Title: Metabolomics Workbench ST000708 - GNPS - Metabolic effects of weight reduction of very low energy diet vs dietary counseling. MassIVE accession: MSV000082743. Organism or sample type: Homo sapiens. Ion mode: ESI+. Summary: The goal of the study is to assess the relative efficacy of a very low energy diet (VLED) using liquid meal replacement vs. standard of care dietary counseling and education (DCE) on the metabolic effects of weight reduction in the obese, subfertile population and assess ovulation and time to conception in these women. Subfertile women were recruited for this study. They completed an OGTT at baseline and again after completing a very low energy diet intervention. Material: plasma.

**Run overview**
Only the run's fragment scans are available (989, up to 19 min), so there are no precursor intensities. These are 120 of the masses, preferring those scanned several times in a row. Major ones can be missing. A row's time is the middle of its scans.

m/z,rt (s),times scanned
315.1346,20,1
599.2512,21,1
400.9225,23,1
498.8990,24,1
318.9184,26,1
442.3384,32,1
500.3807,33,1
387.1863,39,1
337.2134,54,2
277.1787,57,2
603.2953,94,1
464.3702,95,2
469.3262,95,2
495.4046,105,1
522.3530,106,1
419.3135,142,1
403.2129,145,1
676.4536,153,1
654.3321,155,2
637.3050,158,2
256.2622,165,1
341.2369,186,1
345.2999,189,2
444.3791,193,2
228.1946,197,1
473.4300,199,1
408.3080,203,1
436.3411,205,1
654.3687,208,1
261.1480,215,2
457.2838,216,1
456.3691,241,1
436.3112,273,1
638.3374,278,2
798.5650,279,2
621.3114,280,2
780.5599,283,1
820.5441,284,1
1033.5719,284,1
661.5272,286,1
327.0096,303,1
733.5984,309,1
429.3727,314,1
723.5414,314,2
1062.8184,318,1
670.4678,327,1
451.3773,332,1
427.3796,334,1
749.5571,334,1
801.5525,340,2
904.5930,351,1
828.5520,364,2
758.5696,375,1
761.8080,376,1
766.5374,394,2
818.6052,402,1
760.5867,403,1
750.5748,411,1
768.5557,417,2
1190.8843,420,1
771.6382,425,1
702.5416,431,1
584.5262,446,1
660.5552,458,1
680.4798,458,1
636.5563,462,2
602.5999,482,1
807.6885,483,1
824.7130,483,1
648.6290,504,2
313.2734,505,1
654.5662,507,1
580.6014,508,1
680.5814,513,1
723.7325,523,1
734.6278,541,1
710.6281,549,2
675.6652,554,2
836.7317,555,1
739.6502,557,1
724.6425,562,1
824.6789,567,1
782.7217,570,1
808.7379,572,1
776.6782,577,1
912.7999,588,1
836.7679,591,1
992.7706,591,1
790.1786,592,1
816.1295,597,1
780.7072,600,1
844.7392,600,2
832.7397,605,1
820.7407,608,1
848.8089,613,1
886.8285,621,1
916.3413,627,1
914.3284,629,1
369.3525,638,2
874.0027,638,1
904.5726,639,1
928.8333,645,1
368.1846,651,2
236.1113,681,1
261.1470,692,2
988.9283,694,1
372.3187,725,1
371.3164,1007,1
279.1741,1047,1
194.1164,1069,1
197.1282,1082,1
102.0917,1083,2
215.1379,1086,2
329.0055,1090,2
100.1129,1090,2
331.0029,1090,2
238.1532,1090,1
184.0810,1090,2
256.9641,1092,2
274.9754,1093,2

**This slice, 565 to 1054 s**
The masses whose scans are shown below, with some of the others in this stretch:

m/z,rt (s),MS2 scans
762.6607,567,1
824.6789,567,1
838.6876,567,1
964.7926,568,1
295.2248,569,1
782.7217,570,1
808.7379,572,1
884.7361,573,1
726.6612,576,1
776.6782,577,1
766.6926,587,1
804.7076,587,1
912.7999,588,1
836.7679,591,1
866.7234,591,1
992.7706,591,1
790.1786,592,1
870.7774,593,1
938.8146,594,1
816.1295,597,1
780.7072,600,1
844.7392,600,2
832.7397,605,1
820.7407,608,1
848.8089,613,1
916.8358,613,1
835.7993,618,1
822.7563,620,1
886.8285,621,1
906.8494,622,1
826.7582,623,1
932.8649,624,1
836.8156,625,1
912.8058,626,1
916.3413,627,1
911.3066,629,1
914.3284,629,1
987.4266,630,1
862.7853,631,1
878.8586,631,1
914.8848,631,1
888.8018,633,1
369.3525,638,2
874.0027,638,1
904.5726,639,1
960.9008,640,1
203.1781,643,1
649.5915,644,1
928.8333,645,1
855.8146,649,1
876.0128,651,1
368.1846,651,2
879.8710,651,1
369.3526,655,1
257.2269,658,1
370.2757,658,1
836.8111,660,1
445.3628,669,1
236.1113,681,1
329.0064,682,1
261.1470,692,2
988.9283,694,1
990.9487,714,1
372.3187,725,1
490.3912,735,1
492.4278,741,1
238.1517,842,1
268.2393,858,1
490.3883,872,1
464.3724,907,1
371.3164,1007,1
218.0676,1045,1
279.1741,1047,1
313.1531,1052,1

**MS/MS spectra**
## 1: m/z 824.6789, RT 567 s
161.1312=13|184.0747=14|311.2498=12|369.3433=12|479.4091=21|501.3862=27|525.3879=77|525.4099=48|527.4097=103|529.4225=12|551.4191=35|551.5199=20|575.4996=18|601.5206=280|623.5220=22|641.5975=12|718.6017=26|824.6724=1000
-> Best ion formula, uncertain: C52H90NO6+.
Peak formulas, by exact mass: 184.0747 C12H10NO+; 479.4091 C30H55O4+; 527.4097 C34H55O4+; 529.4225 C34H57O4+; 551.4191 C32H57NO6+•; 551.5199 C39H67O+; 575.4996 C37H67O4+; 601.5206 C39H69O4+; 623.5220 C38H71O6+; 718.6017 C44H80NO6+; 824.6724 C52H90NO6+ precursor

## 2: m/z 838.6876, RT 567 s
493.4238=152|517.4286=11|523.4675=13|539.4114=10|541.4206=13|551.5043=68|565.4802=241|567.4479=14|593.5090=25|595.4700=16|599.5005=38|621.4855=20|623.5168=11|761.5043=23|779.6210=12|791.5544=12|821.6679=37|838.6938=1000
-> Ion C53H92NO6+, likely [M+NH4]+ of C53H88O6; structure open. Likely class: Glycerolipids.
Peak formulas, by exact mass: 493.4238 C31H57O4+; 539.4114 C35H55O4+; 551.5043 C35H67O4+; 565.4802 C35H65O5+; 595.4700 C39H63O4+; 599.5005 C39H67O4+; 621.4855 C41H65O4+; 779.6210 C50H83O6+ (C3H9N lost); 821.6679 C53H89O6+ (NH3 lost); 838.6938 C53H92NO6+ precursor

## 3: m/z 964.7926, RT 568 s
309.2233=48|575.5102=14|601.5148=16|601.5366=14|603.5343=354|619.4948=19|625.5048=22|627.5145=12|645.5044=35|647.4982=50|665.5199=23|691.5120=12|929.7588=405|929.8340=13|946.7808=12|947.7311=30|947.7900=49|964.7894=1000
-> Best ion formula, uncertain: C61H106NO7+.
Peak formulas, by exact mass: 309.2233 C22H29O+; 601.5148 C39H69O4+; 603.5343 C39H71O4+; 619.4948 C38H67O6+; 625.5048 C37H69O7+; 645.5044 C40H69O6+; 929.7588 C61H101O6+ (H2O + NH3 lost); 947.7900 C61H105NO6+•; 964.7894 C61H106NO7+ precursor

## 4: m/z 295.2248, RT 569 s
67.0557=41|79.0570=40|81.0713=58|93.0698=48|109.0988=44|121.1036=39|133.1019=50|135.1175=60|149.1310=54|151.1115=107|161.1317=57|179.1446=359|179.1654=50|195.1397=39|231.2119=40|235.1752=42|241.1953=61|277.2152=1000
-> Neutral losses: H2O to 277.2152.

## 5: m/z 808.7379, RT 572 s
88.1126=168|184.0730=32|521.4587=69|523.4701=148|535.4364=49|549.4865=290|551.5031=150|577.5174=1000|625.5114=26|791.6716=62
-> Composition C50H98NO6+; not identified further. Likely class: Glycerolipids.
Peak formulas, by exact mass: 521.4587 C33H61O4+; 523.4701 C33H63O4+; 549.4865 C35H65O4+; 551.5031 C35H67O4+; 577.5174 C37H69O4+

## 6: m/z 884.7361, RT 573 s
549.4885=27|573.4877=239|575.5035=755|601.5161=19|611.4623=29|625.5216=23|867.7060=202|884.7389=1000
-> Best ion formula, uncertain: C55H98NO7+.
Peak formulas, by exact mass: 573.4877 C37H65O4+; 575.5035 C37H67O4+; 867.7060 C55H95O7+ (NH3 lost); 884.7389 C55H98NO7+ precursor

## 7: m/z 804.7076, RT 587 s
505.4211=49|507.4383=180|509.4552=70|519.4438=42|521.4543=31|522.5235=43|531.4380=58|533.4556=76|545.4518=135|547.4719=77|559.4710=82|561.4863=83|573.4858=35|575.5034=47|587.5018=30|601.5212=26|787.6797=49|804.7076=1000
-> Composition C50H94NO6+; not identified further.
Peak formulas, by exact mass: 507.4383 C32H59O4+; 509.4552 C32H61O4+; 519.4438 C33H59O4+; 521.4543 C33H61O4+; 522.5235 C34H68NO2+; 531.4380 C34H59O4+; 533.4556 C34H61O4+; 547.4719 C35H63O4+; 559.4710 C36H63O4+; 561.4863 C36H65O4+; 573.4858 C37H65O4+; 575.5034 C37H67O4+; 587.5018 C38H67O4+; 601.5212 C39H69O4+; 787.6797 C50H91O6+ (NH3 lost); 804.7076 C50H94NO6+ precursor

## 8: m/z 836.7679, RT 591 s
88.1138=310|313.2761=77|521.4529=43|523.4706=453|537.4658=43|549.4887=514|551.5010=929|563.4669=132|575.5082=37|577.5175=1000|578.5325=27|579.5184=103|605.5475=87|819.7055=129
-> Composition C52H102NO6+; not identified further.
Peak formulas, by exact mass: 521.4529 C33H61O4+; 523.4706 C33H63O4+; 549.4887 C35H65O4+; 551.5010 C35H67O4+; 577.5175 C37H69O4+; 605.5475 C39H73O4+

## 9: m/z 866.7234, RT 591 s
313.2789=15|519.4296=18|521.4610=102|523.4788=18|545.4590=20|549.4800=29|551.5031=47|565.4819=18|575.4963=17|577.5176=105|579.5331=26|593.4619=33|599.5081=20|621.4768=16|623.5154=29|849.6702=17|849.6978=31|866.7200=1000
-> Composition C53H97NNaO6+; not identified further. Another ion of the same compound would help confirm this.
Peak formulas, by exact mass: 523.4788 C36H61NO+•; 545.4590 C35H61O4+; 623.5154 C37H69NO6+•; 849.6978 C53H94NaO6+ (NH3 lost); 866.7200 C53H97NNaO6+ precursor

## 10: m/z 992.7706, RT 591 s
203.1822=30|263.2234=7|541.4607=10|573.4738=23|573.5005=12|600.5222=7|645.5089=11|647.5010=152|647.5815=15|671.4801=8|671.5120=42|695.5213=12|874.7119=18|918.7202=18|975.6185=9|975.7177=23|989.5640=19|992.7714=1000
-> Composition C65H102NO6+; not identified further.
Peak formulas, by exact mass: 263.2234 C14H31O4+; 573.4738 C36H63NO4+•; 573.5005 C41H65O+; 600.5222 C35H70NO6+; 645.5089 C40H69O6+; 647.5010 C43H67O4+; 671.5120 C41H69NO6+•; 695.5213 C44H71O6+; 874.7119 C60H92NO3+; 992.7714 C65H102NO6+ precursor

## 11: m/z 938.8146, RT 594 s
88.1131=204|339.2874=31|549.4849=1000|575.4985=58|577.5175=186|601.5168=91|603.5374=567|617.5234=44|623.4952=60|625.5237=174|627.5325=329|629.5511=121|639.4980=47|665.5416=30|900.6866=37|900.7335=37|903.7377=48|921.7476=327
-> Composition C60H108NO6+; not identified further.
Peak formulas, by exact mass: 549.4849 C35H65O4+; 577.5175 C37H69O4+; 601.5168 C39H69O4+; 603.5374 C39H71O4+; 625.5237 C41H69O4+; 627.5325 C41H71O4+; 629.5511 C41H73O4+; 639.4980 C41H67O5+

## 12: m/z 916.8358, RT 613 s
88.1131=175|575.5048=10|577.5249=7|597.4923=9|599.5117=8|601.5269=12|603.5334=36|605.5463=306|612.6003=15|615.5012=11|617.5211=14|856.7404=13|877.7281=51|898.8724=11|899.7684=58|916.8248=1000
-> Composition C58H110NO6+; not identified further.
Peak formulas, by exact mass: 603.5334 C39H71O4+; 605.5463 C39H73O4+; 916.8248 C58H110NO6+ precursor

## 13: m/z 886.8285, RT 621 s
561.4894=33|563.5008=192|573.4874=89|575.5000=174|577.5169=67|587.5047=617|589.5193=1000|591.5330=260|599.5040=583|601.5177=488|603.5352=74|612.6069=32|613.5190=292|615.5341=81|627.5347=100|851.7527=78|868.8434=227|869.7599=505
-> Level 4: C57H104O5 | [M+NH4]+.
Peak formulas, by exact mass: 563.5008 C36H67O4+; 573.4874 C37H65O4+; 575.5000 C37H67O4+; 577.5169 C37H69O4+; 587.5047 C38H67O4+; 589.5193 C38H69O4+; 591.5330 C38H71O4+; 601.5177 C39H69O4+; 603.5352 C39H71O4+; 615.5341 C40H71O4+

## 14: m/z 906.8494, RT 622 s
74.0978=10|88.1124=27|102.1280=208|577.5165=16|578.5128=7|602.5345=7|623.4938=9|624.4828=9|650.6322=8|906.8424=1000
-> Best ion formula, uncertain: C57H112NO6+. Likely class: Glycerolipids.
Peak formulas, by exact mass: 577.5165 C37H69O4+; 906.8424 C57H112NO6+ precursor

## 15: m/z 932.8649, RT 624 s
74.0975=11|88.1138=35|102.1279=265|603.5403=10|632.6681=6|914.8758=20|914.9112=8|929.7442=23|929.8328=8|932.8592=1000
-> Best ion formula, uncertain: C59H114NO6+.

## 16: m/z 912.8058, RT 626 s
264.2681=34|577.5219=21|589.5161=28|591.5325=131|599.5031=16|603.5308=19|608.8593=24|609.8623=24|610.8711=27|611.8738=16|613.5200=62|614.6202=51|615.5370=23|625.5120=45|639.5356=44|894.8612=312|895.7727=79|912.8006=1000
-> Composition C58H106NO6+; not identified further. Likely class: Glycerolipids.
Peak formulas, by exact mass: 264.2681 C18H34N+; 589.5161 C38H69O4+; 591.5325 C38H71O4+; 599.5031 C39H67O4+; 603.5308 C39H71O4+; 613.5200 C40H69O4+; 614.6202 C42H80NO+; 615.5370 C40H71O4+; 639.5356 C42H71O4+; 895.7727 C58H103O6+ (NH3 lost); 912.8006 C58H106NO6+ precursor

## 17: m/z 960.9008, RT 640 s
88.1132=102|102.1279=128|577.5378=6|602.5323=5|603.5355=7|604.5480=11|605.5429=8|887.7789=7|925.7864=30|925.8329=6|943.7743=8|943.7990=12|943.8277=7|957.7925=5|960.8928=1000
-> Best ion formula, uncertain: C61H118NO6+.
Peak formulas, by exact mass: 603.5355 C39H71O4+; 604.5480 C35H74NO6+; 960.8928 C61H118NO6+ precursor

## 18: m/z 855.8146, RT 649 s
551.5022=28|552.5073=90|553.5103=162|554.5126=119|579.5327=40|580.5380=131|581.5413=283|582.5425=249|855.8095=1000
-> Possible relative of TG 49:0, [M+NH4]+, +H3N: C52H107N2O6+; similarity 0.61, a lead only.

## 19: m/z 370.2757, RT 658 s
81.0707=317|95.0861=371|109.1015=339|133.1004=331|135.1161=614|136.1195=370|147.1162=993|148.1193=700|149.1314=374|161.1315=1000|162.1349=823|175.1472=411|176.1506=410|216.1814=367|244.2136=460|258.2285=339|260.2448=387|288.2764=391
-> By mass alone: 109.1015 C8H13+, 95.0861 C7H11+, 81.0707 C6H9+.

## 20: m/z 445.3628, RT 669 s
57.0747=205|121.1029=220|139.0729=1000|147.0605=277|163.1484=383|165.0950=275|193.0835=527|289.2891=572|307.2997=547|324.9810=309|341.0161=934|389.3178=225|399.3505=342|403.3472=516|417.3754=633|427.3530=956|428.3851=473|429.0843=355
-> Neutral losses: H2O to 427.3530. By mass alone: 163.1484 C12H19+.

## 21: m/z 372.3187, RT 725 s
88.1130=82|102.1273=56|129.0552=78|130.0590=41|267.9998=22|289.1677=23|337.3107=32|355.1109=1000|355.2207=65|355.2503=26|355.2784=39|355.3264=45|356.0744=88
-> By mass alone: 129.0552 C6H9O3+, 102.1273 C6H16N+, 88.1130 C5H14N+.

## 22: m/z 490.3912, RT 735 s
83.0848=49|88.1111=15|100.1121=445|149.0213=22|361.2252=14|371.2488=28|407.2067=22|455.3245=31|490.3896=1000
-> Ion C30H52NO4+, likely [M+H]+ of C30H51NO4; structure open.
Peak formulas, by exact mass: 83.0848 C6H11+; 100.1121 C6H14N+; 490.3896 C30H52NO4+ precursor

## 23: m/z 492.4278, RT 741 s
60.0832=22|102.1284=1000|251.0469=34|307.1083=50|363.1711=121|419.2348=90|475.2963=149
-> By mass alone: 102.1284 C6H16N+. Tentative formulas, best first: C27H58NO6+ 0.23.

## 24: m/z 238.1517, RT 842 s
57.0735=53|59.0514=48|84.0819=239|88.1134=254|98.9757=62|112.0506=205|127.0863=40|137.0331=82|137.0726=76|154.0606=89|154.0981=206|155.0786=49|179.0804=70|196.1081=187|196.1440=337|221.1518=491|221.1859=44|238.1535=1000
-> Not annotated.

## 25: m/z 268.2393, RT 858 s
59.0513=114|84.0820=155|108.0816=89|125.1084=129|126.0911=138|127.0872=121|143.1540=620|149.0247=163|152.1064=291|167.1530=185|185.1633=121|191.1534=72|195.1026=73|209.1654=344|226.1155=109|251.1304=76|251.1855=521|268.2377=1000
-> Neutral losses: C3H9N to 209.1654. By mass alone: 143.1540 C8H19N2+, 127.0872 C6H11N2O+, 125.1084 C7H13N2+, 108.0816 C7H10N+.

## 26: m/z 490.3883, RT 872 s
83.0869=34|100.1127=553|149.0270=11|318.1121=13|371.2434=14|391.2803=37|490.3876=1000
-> Ion C30H52NO4+, likely [M+H]+ of C30H51NO4; structure open.
Peak formulas, by exact mass: 100.1127 C6H14N+; 490.3876 C30H52NO4+ precursor

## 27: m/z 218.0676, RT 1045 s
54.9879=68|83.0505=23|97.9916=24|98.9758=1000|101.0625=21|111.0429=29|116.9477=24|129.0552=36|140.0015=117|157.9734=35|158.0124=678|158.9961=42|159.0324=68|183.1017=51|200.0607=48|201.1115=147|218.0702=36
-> Likely calcium adduct ion: CaC5H17NO4Na+.

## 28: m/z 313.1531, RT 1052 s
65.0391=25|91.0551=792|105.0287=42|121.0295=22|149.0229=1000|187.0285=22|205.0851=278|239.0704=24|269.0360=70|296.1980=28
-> By mass alone: 91.0551 C7H7+. Tentative formulas, best first: C18H21N2O3+ 0.21.

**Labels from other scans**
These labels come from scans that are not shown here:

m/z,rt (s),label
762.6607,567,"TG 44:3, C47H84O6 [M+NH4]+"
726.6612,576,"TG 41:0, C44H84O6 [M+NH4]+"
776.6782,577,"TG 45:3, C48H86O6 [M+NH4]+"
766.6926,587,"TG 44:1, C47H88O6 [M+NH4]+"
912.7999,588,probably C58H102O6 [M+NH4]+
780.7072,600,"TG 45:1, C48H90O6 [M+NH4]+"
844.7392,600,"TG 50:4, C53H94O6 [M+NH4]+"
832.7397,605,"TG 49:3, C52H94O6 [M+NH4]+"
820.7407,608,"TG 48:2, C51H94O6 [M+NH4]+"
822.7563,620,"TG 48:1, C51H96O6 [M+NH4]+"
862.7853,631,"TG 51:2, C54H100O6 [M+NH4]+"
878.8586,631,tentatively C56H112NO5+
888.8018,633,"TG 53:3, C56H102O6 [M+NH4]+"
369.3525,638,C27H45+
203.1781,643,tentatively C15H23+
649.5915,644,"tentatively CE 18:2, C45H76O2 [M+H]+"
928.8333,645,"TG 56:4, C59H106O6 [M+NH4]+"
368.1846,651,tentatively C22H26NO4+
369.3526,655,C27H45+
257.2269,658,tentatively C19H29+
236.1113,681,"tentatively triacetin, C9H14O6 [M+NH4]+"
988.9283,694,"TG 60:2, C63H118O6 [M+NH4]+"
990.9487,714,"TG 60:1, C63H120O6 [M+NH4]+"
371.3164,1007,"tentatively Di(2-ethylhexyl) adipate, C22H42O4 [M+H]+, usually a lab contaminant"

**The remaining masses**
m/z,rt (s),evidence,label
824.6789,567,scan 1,tentatively C52H90NO6+
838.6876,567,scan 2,probably C53H88O6 [M+NH4]+
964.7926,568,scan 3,tentatively C61H106NO7+
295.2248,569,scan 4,unknown
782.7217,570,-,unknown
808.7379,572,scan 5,C50H98NO6+
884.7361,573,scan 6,tentatively C55H98NO7+
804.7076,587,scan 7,C50H94NO6+
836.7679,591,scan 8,C52H102NO6+
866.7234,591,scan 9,probably C53H97NNaO6+
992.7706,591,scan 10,C65H102NO6+
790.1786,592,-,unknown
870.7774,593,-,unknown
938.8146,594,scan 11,C60H108NO6+
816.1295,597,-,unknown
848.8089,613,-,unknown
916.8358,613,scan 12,C58H110NO6+
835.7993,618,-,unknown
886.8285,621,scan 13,probably C57H104O5 [M+NH4]+
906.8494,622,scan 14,tentatively C57H112NO6+
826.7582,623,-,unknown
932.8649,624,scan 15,tentatively C59H114NO6+
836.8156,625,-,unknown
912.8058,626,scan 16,C58H106NO6+
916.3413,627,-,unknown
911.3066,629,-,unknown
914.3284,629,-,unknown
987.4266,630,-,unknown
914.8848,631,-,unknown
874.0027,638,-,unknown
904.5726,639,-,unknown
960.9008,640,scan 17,tentatively C61H118NO6+
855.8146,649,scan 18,unknown
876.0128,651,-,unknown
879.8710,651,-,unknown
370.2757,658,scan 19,unknown
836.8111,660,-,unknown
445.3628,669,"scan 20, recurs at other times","unknown (perhaps background, or a peak's tail)"
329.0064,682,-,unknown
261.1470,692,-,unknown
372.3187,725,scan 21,unknown
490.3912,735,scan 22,probably C30H51NO4 [M+H]+
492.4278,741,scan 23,unknown
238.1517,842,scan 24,unknown
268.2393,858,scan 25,unknown
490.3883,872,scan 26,probably C30H51NO4 [M+H]+
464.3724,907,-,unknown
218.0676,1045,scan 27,probably a calcium adduct ion
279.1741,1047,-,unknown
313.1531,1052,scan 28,unknown